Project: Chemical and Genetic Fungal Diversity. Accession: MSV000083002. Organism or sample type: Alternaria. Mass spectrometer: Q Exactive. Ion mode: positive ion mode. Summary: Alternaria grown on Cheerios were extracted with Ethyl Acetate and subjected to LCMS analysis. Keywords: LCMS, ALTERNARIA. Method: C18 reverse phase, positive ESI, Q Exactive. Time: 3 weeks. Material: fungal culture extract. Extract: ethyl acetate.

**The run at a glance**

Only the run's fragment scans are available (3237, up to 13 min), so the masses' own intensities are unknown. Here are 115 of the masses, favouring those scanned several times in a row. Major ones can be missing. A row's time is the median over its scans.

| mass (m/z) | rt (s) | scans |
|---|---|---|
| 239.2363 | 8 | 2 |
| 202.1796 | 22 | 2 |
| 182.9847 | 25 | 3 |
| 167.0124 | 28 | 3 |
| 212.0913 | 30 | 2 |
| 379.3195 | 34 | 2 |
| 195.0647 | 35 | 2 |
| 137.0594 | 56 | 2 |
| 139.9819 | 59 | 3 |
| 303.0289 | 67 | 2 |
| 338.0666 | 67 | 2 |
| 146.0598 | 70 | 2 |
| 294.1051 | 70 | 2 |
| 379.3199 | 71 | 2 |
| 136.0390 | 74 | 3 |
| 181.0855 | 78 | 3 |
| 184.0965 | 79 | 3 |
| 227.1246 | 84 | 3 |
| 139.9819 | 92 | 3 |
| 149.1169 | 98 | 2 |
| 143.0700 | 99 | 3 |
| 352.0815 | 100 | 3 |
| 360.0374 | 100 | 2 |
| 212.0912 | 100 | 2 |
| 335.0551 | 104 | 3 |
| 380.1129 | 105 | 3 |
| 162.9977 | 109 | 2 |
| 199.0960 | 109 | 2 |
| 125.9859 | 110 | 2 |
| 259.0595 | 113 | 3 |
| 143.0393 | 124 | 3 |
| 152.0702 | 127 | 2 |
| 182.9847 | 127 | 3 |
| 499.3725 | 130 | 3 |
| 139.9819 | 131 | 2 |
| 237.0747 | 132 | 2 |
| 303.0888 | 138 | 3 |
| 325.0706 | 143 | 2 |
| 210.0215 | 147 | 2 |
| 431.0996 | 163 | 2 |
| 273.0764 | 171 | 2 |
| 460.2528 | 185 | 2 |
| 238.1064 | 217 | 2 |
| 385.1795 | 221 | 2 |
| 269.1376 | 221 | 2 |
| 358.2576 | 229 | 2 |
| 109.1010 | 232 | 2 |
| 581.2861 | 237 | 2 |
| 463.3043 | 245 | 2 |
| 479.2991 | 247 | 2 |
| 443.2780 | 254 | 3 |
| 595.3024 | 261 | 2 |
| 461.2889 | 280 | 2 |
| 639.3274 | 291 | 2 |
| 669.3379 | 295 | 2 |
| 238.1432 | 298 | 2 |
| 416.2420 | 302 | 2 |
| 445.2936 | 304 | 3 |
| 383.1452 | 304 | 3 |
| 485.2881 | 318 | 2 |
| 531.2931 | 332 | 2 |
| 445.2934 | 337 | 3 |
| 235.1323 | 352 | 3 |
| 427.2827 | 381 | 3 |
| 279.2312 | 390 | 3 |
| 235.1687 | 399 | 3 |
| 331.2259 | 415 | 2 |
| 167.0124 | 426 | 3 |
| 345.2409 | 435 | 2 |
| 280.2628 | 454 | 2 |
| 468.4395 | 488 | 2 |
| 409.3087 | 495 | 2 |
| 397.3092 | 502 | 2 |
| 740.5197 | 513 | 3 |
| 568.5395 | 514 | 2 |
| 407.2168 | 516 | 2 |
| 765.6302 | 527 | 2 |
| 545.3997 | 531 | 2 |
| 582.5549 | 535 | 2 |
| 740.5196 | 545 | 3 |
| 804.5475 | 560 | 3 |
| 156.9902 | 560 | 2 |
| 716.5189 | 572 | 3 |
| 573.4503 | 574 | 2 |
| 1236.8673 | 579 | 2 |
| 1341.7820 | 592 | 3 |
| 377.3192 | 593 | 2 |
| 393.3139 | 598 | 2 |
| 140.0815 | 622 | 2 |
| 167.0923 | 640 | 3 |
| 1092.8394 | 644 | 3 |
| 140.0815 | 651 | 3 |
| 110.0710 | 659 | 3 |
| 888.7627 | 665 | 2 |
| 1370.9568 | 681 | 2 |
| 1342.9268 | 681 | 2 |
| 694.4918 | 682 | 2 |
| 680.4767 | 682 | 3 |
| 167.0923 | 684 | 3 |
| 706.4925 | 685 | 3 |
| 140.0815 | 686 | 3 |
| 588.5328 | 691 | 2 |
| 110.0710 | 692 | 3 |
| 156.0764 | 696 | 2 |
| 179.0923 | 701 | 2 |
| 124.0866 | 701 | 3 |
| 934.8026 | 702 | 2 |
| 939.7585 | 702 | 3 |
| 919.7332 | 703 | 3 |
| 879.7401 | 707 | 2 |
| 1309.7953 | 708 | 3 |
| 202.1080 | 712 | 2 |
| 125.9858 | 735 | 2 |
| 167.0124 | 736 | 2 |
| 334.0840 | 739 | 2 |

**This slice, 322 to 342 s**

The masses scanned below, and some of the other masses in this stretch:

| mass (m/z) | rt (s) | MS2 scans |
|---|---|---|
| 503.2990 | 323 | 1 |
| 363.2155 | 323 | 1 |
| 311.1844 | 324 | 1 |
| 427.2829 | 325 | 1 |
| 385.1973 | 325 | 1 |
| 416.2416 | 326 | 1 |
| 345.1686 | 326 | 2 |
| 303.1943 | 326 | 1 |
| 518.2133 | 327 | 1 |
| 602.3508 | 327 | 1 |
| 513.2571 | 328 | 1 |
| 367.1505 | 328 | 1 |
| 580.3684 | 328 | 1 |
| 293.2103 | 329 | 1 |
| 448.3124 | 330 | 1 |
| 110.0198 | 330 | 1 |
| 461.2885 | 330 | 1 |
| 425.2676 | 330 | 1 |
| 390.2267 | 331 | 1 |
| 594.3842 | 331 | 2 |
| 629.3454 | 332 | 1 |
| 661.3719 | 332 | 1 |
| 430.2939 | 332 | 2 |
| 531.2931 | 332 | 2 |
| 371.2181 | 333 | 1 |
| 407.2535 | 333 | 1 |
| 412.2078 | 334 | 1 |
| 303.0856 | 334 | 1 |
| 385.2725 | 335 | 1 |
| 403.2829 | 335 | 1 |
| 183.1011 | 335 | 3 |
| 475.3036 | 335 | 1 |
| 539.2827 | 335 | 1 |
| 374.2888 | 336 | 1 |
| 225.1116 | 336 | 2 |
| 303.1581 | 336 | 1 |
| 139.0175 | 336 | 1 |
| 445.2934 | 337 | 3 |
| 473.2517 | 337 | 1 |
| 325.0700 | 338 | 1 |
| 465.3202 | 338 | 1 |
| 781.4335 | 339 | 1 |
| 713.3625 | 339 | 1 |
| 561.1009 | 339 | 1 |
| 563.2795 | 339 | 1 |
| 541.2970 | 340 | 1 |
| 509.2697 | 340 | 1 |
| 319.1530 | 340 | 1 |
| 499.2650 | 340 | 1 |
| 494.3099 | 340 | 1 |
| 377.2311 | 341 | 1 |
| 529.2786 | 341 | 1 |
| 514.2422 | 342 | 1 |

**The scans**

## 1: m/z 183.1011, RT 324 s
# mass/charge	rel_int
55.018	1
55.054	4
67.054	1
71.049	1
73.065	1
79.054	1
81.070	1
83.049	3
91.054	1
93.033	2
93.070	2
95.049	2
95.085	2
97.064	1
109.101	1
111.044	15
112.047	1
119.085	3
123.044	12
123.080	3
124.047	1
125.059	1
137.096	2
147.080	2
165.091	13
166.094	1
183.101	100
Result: Composition C10H15O3+; not identified further. Estimated probability 1.00.
Peak formulas, by exact mass: 55.054 C4H7+; 67.054 C5H7+; 73.065 C4H9O+; 81.070 C6H9+; 83.049 C5H7O+; 91.054 C7H7+; 93.033 C6H5O+; 93.070 C7H9+; 95.049 C6H7O+; 95.085 C7H11+; 109.101 C8H13+; 111.044 C6H7O2+; 119.085 C9H11+; 123.044 C7H7O2+; 123.080 C8H11O+; 125.059 C7H9O2+; 137.096 C9H13O+; 147.080 C10H11O+; 165.091 C10H13O2+; 183.101 C10H15O3+ (precursor)

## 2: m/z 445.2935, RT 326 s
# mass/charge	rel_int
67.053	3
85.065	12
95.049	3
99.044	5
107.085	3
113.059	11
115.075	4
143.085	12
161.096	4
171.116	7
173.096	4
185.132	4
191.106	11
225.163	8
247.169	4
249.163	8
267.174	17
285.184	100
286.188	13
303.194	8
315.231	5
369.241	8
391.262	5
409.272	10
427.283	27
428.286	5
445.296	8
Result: Composition C27H41O5+; not identified further. Estimated probability 1.00. Class: Steroids and steroid derivatives.
Peak formulas, by exact mass: 85.065 C5H9O+; 99.044 C5H7O2+; 113.059 C6H9O2+; 143.085 C11H11+; 161.096 C11H13O+; 171.116 C13H15+; 191.106 C12H15O2+; 225.163 C17H21+; 247.169 C16H23O2+; 267.174 C19H23O+; 285.184 C19H25O2+; 303.194 C19H27O3+; 315.231 C21H31O2+; 369.241 C24H33O3+; 391.262 C27H35O2+; 409.272 C27H37O3+; 427.283 C27H39O4+; 445.296 C27H41O5+ (precursor)

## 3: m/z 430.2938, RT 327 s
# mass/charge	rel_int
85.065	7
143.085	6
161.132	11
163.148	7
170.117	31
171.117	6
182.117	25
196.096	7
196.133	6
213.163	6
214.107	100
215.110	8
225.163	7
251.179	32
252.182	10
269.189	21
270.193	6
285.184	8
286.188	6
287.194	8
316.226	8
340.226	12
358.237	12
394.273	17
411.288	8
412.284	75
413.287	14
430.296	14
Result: Level 3: C26H39NO4 | [M+H]+ | CCC(C)c1c(O)c(C(=O)C2C3C(C)CC(C)CC3C=CC2C2(C)OC2C)c(O)n1C or isomer.
Peak formulas, by exact mass: 143.085 C11H11+; 161.132 C12H17+; 163.148 C12H19+; 170.117 C9H16NO2+; 171.117 C13H15+; 182.117 C10H16NO2+; 196.096 C10H14NO3+; 196.133 C11H18NO2+; 213.163 C16H21+; 214.107 C10H16NO4+; 225.163 C17H21+; 285.184 C19H25O2+; 316.226 C20H30NO2+; 340.226 C22H30NO2+; 358.237 C22H32NO3+; 394.273 C26H36NO2+; 412.284 C26H38NO3+; 430.296 C26H40NO4+ (precursor)

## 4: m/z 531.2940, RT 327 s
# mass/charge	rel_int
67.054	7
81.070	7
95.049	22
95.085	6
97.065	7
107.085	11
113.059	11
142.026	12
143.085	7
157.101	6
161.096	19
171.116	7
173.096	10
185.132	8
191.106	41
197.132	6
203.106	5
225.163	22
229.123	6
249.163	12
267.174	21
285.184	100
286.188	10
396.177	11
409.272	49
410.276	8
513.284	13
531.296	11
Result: Composition C30H43O8+; not identified further. Estimated probability 0.98.
Peak formulas, by exact mass: 67.054 C5H7+; 81.070 C6H9+; 95.049 C6H7O+; 95.085 C7H11+; 97.065 C6H9O+; 107.085 C8H11+; 113.059 C6H9O2+; 142.026 C6H6O4+•; 143.085 C11H11+; 157.101 C12H13+; 161.096 C11H13O+; 171.116 C13H15+; 173.096 C12H13O+; 185.132 C14H17+; 191.106 C12H15O2+; 197.132 C15H17+; 203.106 C13H15O2+; 225.163 C17H21+; 249.163 C19H21+; 267.174 C19H23O+; 285.184 C19H25O2+; 396.177 C20H28O8+•; 409.272 C27H37O3+; 513.284 C30H41O7+; 531.296 C30H43O8+ (precursor)

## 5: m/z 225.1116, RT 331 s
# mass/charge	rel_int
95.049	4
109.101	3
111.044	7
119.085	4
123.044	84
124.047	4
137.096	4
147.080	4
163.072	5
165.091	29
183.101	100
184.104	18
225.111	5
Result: Likely formula C12H16O4 ([M+H]+, ion C12H17O4+). Estimated probability 0.99.
Peak formulas, by exact mass: 95.049 C6H7O+; 111.044 C6H7O2+; 119.085 C9H11+; 123.044 C7H7O2+; 137.096 C9H13O+; 165.091 C10H13O2+; 183.101 C10H15O3+; 225.111 C12H17O4+ (precursor)

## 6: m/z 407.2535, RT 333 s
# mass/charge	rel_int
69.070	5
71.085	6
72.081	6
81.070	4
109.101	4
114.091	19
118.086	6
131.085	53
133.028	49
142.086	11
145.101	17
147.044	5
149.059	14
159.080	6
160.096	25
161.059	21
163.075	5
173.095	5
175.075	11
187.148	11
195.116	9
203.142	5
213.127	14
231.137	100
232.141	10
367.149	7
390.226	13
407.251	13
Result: Composition C22H35N2O5+; not identified further. Estimated probability 0.98.
Peak formulas, by exact mass: 69.070 C5H9+; 71.085 C5H11+; 72.081 C4H10N+; 81.070 C6H9+; 109.101 C8H13+; 114.091 C6H12NO+; 118.086 C5H12NO2+; 131.085 C10H11+; 133.028 C8H5O2+; 142.086 C7H12NO2+; 145.101 C11H13+; 147.044 C9H7O2+; 149.059 C9H9O2+; 159.080 C11H11O+; 160.096 C7H14NO3+; 161.059 C10H9O2+; 163.075 C10H11O2+; 173.095 C12H13O+; 175.075 C11H11O2+; 187.148 C14H19+; 195.116 C15H15+; 203.142 C14H19O+; 213.127 C15H17O+; 231.137 C15H19O2+; 390.226 C22H32NO5+; 407.251 C22H35N2O5+ (precursor)

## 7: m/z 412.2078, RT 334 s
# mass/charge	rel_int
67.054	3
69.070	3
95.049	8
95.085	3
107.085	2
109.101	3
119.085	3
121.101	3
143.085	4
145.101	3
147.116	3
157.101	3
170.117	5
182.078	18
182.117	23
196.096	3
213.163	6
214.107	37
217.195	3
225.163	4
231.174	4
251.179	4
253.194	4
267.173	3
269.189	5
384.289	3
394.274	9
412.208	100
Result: Likely formula C22H31NO5 ([M+Na]+, ion C22H31NNaO5+). A better scan would help confirm this. Estimated probability 0.89.
Peak formulas, by exact mass: 67.054 C5H7+; 69.070 C5H9+; 95.049 C6H7O+; 95.085 C7H11+; 107.085 C8H11+; 109.101 C8H13+; 119.085 C9H11+; 121.101 C9H13+; 143.085 C11H11+; 145.101 C11H13+; 147.116 C11H15+; 157.101 C12H13+; 170.117 C9H16NO2+; 182.078 C7H13NNaO3+; 182.117 C10H16NO2+; 196.096 C10H14NO3+; 213.163 C16H21+; 214.107 C10H16NO4+; 217.195 C16H25+; 225.163 C17H21+; 231.174 C16H23O+; 251.179 C19H23+; 253.194 C19H25+; 267.173 C19H23O+; 269.189 C19H25O+; 412.208 C22H31NNaO5+ (precursor)

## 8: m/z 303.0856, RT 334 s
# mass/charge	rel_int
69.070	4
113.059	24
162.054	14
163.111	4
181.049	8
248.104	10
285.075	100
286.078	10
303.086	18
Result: Likely formula C16H14O6 ([M+H]+, ion C16H15O6+). A better scan would help confirm this. Estimated probability 0.71.
Peak formulas, by exact mass: 113.059 C6H9O2+; 181.049 C9H9O4+; 285.075 C16H13O5+; 303.086 C16H15O6+ (precursor)

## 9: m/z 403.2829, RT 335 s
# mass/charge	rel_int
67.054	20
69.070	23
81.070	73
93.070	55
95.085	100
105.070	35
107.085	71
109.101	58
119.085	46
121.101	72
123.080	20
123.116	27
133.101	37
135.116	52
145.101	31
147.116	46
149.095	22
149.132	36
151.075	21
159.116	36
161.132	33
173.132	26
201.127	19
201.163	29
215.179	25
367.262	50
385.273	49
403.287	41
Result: Tentatively terpestacin, CC1=CCC2(C)C(=O)C(O)=C(C(C)CO)C2CC=C(C)C(O)CCC(C)=CCC1 (C25H38O4, [M+H]+). Estimated probability 0.51.
Chance of each structure for C25H38O4 [M+H]+: terpestacin, CC1=CCC2(C)C(=O)C(O)=C(C(C)CO)C2CC=C(C)C(O)CCC(C)=CCC1 0.51; something else 0.49
Peak formulas, by exact mass: 67.054 C5H7+; 69.070 C5H9+; 81.070 C6H9+; 93.070 C7H9+; 95.085 C7H11+; 105.070 C8H9+; 107.085 C8H11+; 109.101 C8H13+; 119.085 C9H11+; 121.101 C9H13+; 123.080 C8H11O+; 123.116 C9H15+; 133.101 C10H13+; 135.116 C10H15+; 145.101 C11H13+; 147.116 C11H15+; 149.095 C10H13O+; 149.132 C11H17+; 151.075 C9H11O2+; 159.116 C12H15+; 161.132 C12H17+; 173.132 C13H17+; 201.127 C14H17O+; 201.163 C15H21+; 215.179 C16H23+; 367.262 C25H35O2+; 385.273 C25H37O3+; 403.287 C25H39O4+ (precursor)

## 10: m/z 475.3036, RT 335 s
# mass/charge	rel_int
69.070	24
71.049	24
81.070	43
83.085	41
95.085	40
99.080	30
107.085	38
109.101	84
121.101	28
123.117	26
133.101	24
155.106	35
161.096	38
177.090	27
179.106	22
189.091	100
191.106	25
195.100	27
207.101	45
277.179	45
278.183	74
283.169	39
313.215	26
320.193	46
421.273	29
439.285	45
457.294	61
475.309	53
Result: Neutral losses: H2O to 457.294, 3 H2O to 421.273. Small ions: 155.106 C9H15O2+, 133.101 C10H13+, 123.117 C9H15+, 121.101 C9H13+, 109.101 C8H13+, 107.085 C8H11+, 99.080 C6H11O+, 95.085 C7H11+, 83.085 C6H11+, 81.070 C6H9+, 71.049 C4H7O+, 69.070 C5H9+.

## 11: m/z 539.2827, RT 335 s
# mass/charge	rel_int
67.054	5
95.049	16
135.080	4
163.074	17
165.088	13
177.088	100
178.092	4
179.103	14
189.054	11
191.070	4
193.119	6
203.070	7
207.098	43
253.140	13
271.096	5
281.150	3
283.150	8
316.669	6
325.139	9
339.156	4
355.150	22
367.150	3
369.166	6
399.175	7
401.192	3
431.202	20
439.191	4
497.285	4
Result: Small ions: 95.049 C6H7O+, 67.054 C5H7+.

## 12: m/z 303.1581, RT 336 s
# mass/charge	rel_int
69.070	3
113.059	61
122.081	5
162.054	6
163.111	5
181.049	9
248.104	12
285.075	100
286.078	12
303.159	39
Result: Ion formula probably C18H23O4+.

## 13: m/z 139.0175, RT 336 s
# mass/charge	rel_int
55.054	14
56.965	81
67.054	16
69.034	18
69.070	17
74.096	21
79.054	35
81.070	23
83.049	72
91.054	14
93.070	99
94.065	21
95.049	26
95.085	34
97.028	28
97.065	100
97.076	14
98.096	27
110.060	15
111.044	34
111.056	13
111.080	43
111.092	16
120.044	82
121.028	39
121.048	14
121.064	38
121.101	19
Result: Reads as calcium adduct ion (CaC4H7N2O+). A better scan would help confirm this. Estimated probability 0.77.

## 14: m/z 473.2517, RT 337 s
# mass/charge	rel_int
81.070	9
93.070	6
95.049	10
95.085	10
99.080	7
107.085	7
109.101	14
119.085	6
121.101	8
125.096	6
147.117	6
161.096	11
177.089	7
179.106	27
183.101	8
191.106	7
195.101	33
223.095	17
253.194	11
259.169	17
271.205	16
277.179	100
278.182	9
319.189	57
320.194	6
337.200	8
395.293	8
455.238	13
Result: Composition C27H37O7+; not identified further. Estimated probability 0.97.
Peak formulas, by exact mass: 81.070 C6H9+; 93.070 C7H9+; 95.049 C6H7O+; 95.085 C7H11+; 99.080 C6H11O+; 107.085 C8H11+; 109.101 C8H13+; 119.085 C9H11+; 121.101 C9H13+; 125.096 C8H13O+; 147.117 C11H15+; 161.096 C11H13O+; 179.106 C11H15O2+; 183.101 C10H15O3+; 191.106 C12H15O2+; 195.101 C11H15O3+; 223.095 C12H15O4+; 253.194 C19H25+; 259.169 C17H23O2+; 271.205 C19H27O+; 277.179 C17H25O3+; 319.189 C19H27O4+; 337.200 C19H29O5+

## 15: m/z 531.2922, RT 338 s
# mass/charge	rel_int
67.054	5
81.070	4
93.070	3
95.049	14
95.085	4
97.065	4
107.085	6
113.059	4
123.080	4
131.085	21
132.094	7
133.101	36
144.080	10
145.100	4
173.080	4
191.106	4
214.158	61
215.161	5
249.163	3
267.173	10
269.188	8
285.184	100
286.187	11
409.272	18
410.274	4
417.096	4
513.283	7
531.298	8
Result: Ion formula probably C30H43O8+. A better scan would help confirm this. Estimated probability 0.67.
Peak formulas, by exact mass: 67.054 C5H7+; 95.049 C6H7O+; 95.085 C7H11+; 107.085 C8H11+; 113.059 C6H9O2+; 123.080 C8H11O+; 131.085 C10H11+; 133.101 C10H13+; 191.106 C12H15O2+; 267.173 C19H23O+; 269.188 C19H25O+; 285.184 C19H25O2+; 409.272 C27H37O3+; 513.283 C30H41O7+; 531.298 C30H43O8+ (precursor)

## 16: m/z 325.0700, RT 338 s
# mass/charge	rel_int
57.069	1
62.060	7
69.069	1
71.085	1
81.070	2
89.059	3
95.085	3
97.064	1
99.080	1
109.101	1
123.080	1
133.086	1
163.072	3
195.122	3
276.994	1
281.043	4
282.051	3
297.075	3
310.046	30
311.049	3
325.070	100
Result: Likely Sterigmatocystin, COc1cc2c(c3oc4cccc(O)c4c(=O)c13)C1C=COC1O2 (C18H12O6, [M+H]+). Estimated probability 0.70. Class: Benzopyrans.
Chance of each structure for C18H12O6 [M+H]+: Sterigmatocystin, COc1cc2c(c3oc4cccc(O)c4c(=O)c13)C1C=COC1O2 0.70; 4-(furan-3-yl)-3,8-dihydroxy-1-methoxyxanthen-9-one, COc1cc(O)c(-c2ccoc2)c2oc3cccc(O)c3c(=O)c12 0.03; something else 0.27
Peak formulas, by exact mass: 281.043 C16H9O5+; 297.075 C17H13O5+; 310.046 C17H10O6+•; 325.070 C18H13O6+ (precursor)

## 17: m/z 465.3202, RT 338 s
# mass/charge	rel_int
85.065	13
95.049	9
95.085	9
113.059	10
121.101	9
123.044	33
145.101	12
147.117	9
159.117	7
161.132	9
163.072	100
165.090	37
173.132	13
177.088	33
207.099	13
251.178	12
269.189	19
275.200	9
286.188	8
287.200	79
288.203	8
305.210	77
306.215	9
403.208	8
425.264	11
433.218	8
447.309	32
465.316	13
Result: Likely formula C27H44O6 ([M+H]+, ion C27H45O6+). Estimated probability 0.84. Class: Steroids and steroid derivatives. A better scan would help confirm this.
Peak formulas, by exact mass: 85.065 C5H9O+; 95.049 C6H7O+; 95.085 C7H11+; 113.059 C6H9O2+; 121.101 C9H13+; 123.044 C7H7O2+; 145.101 C11H13+; 147.117 C11H15+; 159.117 C12H15+; 161.132 C12H17+; 165.090 C10H13O2+; 173.132 C13H17+; 251.178 C19H23+; 275.200 C18H27O2+; 287.200 C19H27O2+; 305.210 C19H29O3+; 447.309 C27H43O5+; 465.316 C27H45O6+ (precursor)

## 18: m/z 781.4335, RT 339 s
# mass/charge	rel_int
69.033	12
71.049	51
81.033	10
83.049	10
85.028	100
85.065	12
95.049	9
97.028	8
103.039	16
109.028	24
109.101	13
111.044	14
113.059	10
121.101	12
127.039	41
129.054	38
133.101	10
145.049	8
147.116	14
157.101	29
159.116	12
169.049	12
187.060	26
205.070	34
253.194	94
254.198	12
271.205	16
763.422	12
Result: Likely formula C41H64O14 ([M+H]+, ion C41H65O14+). Estimated probability 0.81. Class: Steroids and steroid derivatives.
Peak formulas, by exact mass: 69.033 C4H5O+; 71.049 C4H7O+; 81.033 C5H5O+; 83.049 C5H7O+; 85.028 C4H5O2+; 85.065 C5H9O+; 95.049 C6H7O+; 97.028 C5H5O2+; 103.039 C4H7O3+; 109.028 C6H5O2+; 109.101 C8H13+; 111.044 C6H7O2+; 113.059 C6H9O2+; 121.101 C9H13+; 127.039 C6H7O3+; 129.054 C6H9O3+; 133.101 C10H13+; 145.049 C6H9O4+; 147.116 C11H15+; 157.101 C12H13+; 159.116 C12H15+; 169.049 C8H9O4+; 187.060 C8H11O5+; 205.070 C8H13O6+; 253.194 C19H25+; 271.205 C19H27O+; 763.422 C41H63O13+

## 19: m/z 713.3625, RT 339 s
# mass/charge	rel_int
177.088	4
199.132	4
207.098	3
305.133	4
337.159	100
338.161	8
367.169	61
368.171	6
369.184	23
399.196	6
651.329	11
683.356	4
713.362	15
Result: Ranked ion formulas (unconfirmed): C33H58N2NaO11S+ 0.18.

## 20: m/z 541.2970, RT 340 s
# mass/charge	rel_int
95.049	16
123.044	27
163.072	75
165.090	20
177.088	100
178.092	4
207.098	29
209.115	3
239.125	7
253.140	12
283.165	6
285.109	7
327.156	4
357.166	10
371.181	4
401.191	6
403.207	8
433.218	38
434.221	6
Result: Small ions: 123.044 C7H7O2+, 95.049 C6H7O+.

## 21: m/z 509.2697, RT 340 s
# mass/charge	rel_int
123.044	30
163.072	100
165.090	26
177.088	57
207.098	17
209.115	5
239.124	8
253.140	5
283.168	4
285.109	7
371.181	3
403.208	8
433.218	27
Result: Ion formula probably C25H42NaO9+. A better scan would help confirm this. Estimated probability 0.66.
Peak formulas, by exact mass: 123.044 C7H7O2+; 163.072 C8H12NaO2+; 165.090 C10H13O2+; 177.088 C9H14NaO2+; 207.098 C10H16NaO3+; 209.115 C10H18NaO3+; 239.124 C11H20NaO4+; 253.140 C12H22NaO4+; 403.208 C21H32NaO6+; 433.218 C22H34NaO7+

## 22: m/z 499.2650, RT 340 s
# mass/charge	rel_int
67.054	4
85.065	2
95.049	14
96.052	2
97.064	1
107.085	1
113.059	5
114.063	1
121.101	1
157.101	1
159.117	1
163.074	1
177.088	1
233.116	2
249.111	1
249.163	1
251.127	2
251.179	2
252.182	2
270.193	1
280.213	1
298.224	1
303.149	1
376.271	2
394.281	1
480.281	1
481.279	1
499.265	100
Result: Ion formula probably C27H40NaO7+. A better scan would help confirm this. Estimated probability 0.72.
Peak formulas, by exact mass: 67.054 C5H7+; 85.065 C5H9O+; 95.049 C6H7O+; 97.064 C6H9O+; 107.085 C8H11+; 113.059 C6H9O2+; 121.101 C9H13+; 157.101 C12H13+; 159.117 C12H15+; 163.074 C8H12NaO2+; 177.088 C9H14NaO2+; 233.116 C14H17O3+; 249.111 C14H17O4+; 249.163 C19H21+; 251.127 C14H19O4+; 251.179 C19H23+; 499.265 C27H40NaO7+ (precursor)

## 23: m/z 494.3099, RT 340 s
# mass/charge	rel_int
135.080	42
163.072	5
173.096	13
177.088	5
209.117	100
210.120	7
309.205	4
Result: Likely CCCCOCCOCC(O)COc1ccc(C(C)(C)c2ccc(OCC(O)CO)cc2)cc1 (C27H40O7, [M+NH4]+). Estimated probability 0.78. Class: Benzene and substituted derivatives.
Chance of each structure for C27H40O7 [M+NH4]+: CCCCOCCOCC(O)COc1ccc(C(C)(C)c2ccc(OCC(O)CO)cc2)cc1 0.78; something else 0.22
Peak formulas, by exact mass: 135.080 C9H11O+; 173.096 C12H13O+; 209.117 C12H17O3+ from *C(C)(C)c1ccc(OCC(O)CO)cc1; 309.205 C18H29O4+

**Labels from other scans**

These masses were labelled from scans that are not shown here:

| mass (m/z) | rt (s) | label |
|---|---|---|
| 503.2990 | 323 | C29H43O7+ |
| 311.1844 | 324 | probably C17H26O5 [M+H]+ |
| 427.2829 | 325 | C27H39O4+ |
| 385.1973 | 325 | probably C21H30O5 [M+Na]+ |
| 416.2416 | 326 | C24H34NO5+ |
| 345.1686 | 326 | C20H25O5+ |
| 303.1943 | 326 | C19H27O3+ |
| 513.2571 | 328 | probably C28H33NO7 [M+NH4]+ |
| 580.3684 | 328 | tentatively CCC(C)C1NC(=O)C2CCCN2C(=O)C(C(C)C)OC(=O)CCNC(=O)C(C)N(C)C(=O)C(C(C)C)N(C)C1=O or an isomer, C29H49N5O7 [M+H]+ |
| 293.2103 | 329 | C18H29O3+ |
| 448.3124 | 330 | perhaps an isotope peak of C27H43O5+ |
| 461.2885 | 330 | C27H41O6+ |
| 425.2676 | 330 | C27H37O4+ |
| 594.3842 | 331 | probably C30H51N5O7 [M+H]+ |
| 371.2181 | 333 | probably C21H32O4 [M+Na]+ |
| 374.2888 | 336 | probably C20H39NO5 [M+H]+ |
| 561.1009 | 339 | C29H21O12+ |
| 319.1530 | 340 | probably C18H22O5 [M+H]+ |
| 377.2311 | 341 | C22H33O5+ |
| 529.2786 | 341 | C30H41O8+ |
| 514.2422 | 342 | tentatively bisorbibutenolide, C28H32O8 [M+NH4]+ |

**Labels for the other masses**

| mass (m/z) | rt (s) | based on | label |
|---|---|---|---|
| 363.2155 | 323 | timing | probably [M+H]+ of the molecule that gives 385.1973 (C21H30O5) |
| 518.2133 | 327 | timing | probably [M+Na]+ of the molecule that gives 513.2571 (C28H33NO7) |
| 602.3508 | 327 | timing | probably [M+Na]+ of the molecule that gives 580.3684 (C29H49N5O7) |
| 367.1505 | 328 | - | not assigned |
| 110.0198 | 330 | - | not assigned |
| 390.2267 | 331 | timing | probably [M+H]+ of the molecule that gives 412.2078 (C22H31NO5) |
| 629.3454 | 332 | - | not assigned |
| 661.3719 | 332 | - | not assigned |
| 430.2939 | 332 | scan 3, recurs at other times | tentatively CCC(C)c1c(O)c(C(=O)C2C3C(C)CC(C)CC3C=CC2C2(C)OC2C)c(O)n1C or an isomer, C26H39NO4 [M+H]+ (perhaps background, or a peak's tail) |
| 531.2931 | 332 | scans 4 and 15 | C30H43O8+ |
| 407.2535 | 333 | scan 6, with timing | probably [M+NH4]+ of the molecule that gives 412.2078 (C22H31NO5) |
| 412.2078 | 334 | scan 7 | probably C22H31NO5 [M+Na]+ |
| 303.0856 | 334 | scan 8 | probably C16H14O6 [M+H]+ |
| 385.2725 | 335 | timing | probably [M+H-H2O]+ of the molecule that gives 403.2829 (tentatively terpestacin) |
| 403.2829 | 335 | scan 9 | tentatively terpestacin, C25H38O4 [M+H]+ |
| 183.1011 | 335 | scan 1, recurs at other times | C10H15O3+ (perhaps background, or a peak's tail) |
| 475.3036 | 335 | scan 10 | not assigned |
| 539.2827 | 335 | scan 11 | not assigned |
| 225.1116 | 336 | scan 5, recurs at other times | probably C12H16O4 [M+H]+ (perhaps background, or a peak's tail) |
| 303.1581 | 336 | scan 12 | tentatively C18H23O4+ |
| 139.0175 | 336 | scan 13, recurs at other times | probably a calcium adduct ion (perhaps background, or a peak's tail) |
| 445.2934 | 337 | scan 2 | C27H41O5+ |
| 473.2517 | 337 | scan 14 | C27H37O7+ |
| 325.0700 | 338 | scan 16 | likely Sterigmatocystin, C18H12O6 [M+H]+ |
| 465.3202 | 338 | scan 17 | probably C27H44O6 [M+H]+ |
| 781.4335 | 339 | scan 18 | probably C41H64O14 [M+H]+ |
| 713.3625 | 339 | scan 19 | not assigned |
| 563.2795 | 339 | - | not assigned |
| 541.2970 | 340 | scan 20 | not assigned |
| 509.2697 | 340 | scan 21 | tentatively C25H42NaO9+ |
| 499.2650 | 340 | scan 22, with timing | probably [M+Na]+ of the molecule that gives 494.3099 (C27H40O7), usually a lab contaminant |
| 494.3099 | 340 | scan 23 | likely CCCCOCCOCC(O)COc1ccc(C(C)(C)c2ccc(OCC(O)CO)cc2)cc1, C27H40O7 [M+NH4]+, usually a lab contaminant |

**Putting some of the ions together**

- At 325 s, 2 masses probably come from one molecule, C21H30O5: 385.1973 [M+Na]+ and 363.2155 [M+H]+.
- At 328 s, 2 masses probably come from one molecule, C28H33NO7: 513.2571 [M+NH4]+ and 518.2133 [M+Na]+.
- At 328 s, 2 masses probably come from one molecule, tentatively CCC(C)C1NC(=O)C2CCCN2C(=O)C(C(C)C)OC(=O)CCNC(=O)C(C)N(C)C(=O)C(C(C)C)N(C)C1=O or an isomer (C29H49N5O7): 580.3684 [M+H]+ and 602.3508 [M+Na]+.
- At 334 s, 3 masses probably come from one molecule, C22H31NO5: 412.2078 [M+Na]+, 390.2267 [M+H]+ and 407.2535 [M+NH4]+.
- At 335 s, 2 masses probably come from one molecule, tentatively terpestacin (C25H38O4): 403.2829 [M+H]+ and 385.2725 [M+H-H2O]+.
- At 340 s, 2 masses probably come from one molecule, likely CCCCOCCOCC(O)COc1ccc(C(C)(C)c2ccc(OCC(O)CO)cc2)cc1 (C27H40O7), usually a lab contaminant: 494.3099 [M+NH4]+ and 499.2650 [M+Na]+.